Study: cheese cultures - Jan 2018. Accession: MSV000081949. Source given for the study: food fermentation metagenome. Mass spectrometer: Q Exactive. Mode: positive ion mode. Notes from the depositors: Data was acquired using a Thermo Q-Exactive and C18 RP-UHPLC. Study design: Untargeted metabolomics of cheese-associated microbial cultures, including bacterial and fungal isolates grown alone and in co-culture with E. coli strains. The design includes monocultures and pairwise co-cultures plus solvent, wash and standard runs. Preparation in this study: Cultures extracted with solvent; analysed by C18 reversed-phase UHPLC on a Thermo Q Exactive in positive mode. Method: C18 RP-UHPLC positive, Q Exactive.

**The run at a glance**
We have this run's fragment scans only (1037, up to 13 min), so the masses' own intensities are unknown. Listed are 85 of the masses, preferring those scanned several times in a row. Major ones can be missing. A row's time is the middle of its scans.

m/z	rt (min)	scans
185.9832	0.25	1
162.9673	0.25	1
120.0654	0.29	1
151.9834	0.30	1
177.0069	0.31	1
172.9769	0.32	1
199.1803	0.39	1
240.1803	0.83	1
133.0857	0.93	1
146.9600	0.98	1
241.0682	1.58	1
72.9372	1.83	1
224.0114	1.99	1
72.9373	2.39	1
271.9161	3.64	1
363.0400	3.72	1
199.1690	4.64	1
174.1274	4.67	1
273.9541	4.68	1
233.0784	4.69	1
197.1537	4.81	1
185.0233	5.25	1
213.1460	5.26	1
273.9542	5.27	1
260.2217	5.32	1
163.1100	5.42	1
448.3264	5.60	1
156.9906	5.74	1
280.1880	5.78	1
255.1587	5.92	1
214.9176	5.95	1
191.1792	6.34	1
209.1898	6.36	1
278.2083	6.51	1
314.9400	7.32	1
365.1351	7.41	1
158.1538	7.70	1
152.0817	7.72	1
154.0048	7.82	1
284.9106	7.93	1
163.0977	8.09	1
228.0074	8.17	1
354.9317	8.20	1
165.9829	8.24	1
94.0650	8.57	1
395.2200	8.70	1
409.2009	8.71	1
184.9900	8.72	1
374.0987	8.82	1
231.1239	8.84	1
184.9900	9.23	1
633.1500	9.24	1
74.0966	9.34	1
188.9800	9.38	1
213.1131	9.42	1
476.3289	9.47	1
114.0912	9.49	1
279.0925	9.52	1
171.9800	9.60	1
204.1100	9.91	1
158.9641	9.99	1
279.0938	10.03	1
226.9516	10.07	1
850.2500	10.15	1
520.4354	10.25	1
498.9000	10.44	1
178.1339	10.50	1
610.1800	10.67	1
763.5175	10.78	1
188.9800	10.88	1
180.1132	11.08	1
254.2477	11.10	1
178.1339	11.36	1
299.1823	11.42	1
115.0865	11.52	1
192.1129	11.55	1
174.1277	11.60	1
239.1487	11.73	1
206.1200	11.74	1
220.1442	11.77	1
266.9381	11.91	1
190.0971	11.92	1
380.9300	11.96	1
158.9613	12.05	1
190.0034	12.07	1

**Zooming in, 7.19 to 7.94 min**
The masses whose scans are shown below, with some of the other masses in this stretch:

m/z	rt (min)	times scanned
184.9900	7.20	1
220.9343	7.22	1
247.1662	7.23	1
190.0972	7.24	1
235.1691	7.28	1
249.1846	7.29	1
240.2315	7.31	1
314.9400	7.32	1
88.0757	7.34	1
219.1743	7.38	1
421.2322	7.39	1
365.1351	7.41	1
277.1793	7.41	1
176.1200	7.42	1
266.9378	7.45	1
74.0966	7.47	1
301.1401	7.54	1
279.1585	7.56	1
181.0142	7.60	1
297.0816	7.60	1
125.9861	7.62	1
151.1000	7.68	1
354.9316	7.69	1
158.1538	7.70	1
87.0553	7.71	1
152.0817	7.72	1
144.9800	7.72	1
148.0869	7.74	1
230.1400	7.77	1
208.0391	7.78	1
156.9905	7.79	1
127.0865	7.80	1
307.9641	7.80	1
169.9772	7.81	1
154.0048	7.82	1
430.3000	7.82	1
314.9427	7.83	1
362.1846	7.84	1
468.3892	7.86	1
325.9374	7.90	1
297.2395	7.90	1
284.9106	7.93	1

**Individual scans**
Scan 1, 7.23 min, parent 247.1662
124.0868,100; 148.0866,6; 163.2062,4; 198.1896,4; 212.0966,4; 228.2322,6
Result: Composition C12H19N6+; not identified further.
Assigned peaks: 124.0868 = C6H10N3+; 148.0866 = C8H10N3+

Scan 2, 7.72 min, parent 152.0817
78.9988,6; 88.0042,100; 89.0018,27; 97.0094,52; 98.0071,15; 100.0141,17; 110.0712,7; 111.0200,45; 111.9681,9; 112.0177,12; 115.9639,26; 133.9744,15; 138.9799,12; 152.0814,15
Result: Best ion formula, uncertain: C7H10N3O+. The call may need more than this one scan. Some main peaks are unassigned, so the spectrum may be mixed.

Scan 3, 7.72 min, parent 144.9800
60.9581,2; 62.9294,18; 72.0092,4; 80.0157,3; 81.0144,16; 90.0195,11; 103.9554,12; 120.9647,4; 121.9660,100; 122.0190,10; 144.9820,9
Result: Likely inorganic or metal-containing ion.

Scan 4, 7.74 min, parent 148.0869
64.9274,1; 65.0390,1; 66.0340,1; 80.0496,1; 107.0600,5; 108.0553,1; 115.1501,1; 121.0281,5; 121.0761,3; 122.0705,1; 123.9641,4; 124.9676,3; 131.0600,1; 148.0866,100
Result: Composition C8H10N3+; not identified further.
Assigned peaks: 65.0390 = C5H5+; 66.0340 = C4H4N+; 80.0496 = C5H6N+; 107.0600 = C6H7N2+; 108.0553 = C5H6N3+; 121.0761 = C7H9N2+; 122.0705 = C6H8N3+; 131.0600 = C8H7N2+; 148.0866 = C8H10N3+ (precursor)

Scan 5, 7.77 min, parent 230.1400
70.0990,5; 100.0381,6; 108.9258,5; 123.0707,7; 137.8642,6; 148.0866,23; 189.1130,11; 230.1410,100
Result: Composition C12H16N5+; not identified further. A better scan would help confirm this.
Assigned peaks: 148.0866 = C8H10N3+; 189.1130 = C10H13N4+; 230.1410 = C12H16N5+ (precursor)

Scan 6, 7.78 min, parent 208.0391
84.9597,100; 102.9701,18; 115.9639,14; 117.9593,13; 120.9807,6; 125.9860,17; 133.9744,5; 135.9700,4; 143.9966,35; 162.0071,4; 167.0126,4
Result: Reads as calcium adduct ion (CaC7H10N3O2+).

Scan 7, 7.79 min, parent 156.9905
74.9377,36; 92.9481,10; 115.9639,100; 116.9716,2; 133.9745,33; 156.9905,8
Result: Likely inorganic or metal-containing ion.

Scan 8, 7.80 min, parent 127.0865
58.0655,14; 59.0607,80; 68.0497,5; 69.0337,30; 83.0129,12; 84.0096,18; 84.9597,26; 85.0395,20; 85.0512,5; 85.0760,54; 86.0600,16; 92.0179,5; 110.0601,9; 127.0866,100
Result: Tentatively 2,4-dimethyl-4,5-dihydro-1H-pyrimidin-6-one, CC1=NC(C)CC(=O)N1 (C6H10N2O, [M+H]+).
Candidates for C6H10N2O [M+H]+, with the chance of each: 2,4-dimethyl-4,5-dihydro-1H-pyrimidin-6-one, CC1=NC(C)CC(=O)N1 0.63; 2-methyl-1,4,5,6-tetrahydro-1,3-diazepin-7-one, CC1=NCCCC(=O)N1 0.04; other 0.33
Assigned peaks: 58.0655 = C3H8N+; 59.0607 = C2H7N2+; 68.0497 = C4H6N+; 69.0337 = C4H5O+; 85.0395 = C3H5N2O+; 85.0760 = C4H9N2+; 86.0600 = C4H8NO+; 110.0601 = C6H8NO+; 127.0866 = C6H11N2O+ (precursor)

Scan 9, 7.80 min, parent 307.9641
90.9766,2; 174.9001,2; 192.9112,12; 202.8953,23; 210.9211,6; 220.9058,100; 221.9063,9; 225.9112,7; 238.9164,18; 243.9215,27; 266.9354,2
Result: Likely inorganic or metal-containing ion.

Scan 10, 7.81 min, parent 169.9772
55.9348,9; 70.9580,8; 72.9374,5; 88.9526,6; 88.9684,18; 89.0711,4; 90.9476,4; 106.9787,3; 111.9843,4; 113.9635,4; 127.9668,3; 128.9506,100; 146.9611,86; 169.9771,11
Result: Likely inorganic or metal-containing ion.

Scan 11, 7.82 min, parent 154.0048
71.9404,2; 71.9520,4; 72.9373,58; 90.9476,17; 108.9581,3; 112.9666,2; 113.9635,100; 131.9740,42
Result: Likely inorganic or metal-containing ion.

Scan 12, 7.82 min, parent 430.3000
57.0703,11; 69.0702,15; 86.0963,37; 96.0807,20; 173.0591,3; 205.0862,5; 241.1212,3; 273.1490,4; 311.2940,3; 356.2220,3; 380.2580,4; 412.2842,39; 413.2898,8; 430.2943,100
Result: Unassigned.

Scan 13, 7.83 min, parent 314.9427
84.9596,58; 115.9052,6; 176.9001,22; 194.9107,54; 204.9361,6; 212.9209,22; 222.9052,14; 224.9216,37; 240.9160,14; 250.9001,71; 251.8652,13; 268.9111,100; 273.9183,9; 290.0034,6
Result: Likely inorganic or metal-containing ion.

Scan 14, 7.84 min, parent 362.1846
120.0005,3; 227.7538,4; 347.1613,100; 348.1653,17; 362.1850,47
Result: Best ion formula, uncertain: C22H24N3O2+. A better scan would help confirm this.
Assigned peaks: 347.1613 = C21H21N3O2+•; 362.1850 = C22H24N3O2+ (precursor)

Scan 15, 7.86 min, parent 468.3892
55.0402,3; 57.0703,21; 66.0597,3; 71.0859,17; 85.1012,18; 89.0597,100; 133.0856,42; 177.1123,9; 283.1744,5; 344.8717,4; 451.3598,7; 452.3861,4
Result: [M+NH4]+ of C24H50O7; a weak lead is Hexaethylene glycol monododecyl ether, CCCCCCCCCCCCOCCOCCOCCOCCOCCOCCO or something close to it. Class: Organooxygen compounds.
Assigned peaks: 57.0703 = C4H9+; 71.0859 = C5H11+; 85.1012 = C6H13+; 283.1744 = C12H27O7+

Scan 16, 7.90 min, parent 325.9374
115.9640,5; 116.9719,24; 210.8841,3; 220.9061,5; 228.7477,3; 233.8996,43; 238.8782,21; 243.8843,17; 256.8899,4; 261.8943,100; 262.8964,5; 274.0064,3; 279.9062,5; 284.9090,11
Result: Likely inorganic or metal-containing ion.

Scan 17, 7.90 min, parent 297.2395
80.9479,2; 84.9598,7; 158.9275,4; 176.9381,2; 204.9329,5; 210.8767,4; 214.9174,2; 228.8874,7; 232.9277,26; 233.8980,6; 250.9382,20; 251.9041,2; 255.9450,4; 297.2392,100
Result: Likely inorganic or metal-containing ion.

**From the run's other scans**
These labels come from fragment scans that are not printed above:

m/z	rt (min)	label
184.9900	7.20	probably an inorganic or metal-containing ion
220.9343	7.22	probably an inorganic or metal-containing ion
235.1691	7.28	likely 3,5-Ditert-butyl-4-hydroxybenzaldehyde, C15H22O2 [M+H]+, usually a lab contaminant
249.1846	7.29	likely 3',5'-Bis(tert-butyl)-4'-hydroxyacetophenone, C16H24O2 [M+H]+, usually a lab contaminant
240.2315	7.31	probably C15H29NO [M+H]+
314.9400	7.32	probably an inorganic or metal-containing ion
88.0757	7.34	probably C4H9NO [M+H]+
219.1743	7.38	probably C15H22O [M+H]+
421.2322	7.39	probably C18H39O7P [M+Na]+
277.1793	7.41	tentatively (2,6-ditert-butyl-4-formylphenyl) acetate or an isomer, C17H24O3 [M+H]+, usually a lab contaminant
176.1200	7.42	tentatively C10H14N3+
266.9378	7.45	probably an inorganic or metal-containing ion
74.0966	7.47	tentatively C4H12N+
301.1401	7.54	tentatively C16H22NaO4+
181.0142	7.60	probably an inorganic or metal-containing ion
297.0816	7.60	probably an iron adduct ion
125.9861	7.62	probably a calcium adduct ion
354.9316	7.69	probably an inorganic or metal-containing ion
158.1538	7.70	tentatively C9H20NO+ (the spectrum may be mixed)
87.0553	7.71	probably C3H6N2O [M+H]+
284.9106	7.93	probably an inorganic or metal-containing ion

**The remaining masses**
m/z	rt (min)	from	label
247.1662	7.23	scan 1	C12H19N6+
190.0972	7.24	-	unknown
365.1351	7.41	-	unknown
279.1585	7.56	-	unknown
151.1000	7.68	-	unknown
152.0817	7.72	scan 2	tentatively C7H10N3O+ (the spectrum may be mixed)
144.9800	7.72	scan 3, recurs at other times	probably an inorganic or metal-containing ion (perhaps background, or a peak's tail)
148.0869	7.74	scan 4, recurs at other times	C8H10N3+ (perhaps background, or a peak's tail)
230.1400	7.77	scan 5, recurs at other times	probably C12H16N5+ (perhaps background, or a peak's tail)
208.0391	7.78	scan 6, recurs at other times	probably a calcium adduct ion (perhaps background, or a peak's tail)
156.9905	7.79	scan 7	probably an inorganic or metal-containing ion
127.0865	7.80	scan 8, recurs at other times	tentatively 2,4-dimethyl-4,5-dihydro-1H-pyrimidin-6-one, C6H10N2O [M+H]+ (perhaps background, or a peak's tail)
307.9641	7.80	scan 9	probably an inorganic or metal-containing ion
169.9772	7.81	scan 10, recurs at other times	probably an inorganic or metal-containing ion (perhaps background, or a peak's tail)
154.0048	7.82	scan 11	probably an inorganic or metal-containing ion
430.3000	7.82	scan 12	unknown
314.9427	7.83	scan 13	probably an inorganic or metal-containing ion
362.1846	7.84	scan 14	tentatively C22H24N3O2+
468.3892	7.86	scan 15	tentatively Hexaethylene glycol monododecyl ether or an isomer, C24H50O7 [M+NH4]+, usually a lab contaminant
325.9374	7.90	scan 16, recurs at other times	probably an inorganic or metal-containing ion (perhaps background, or a peak's tail)
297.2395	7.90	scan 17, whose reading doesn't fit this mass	unknown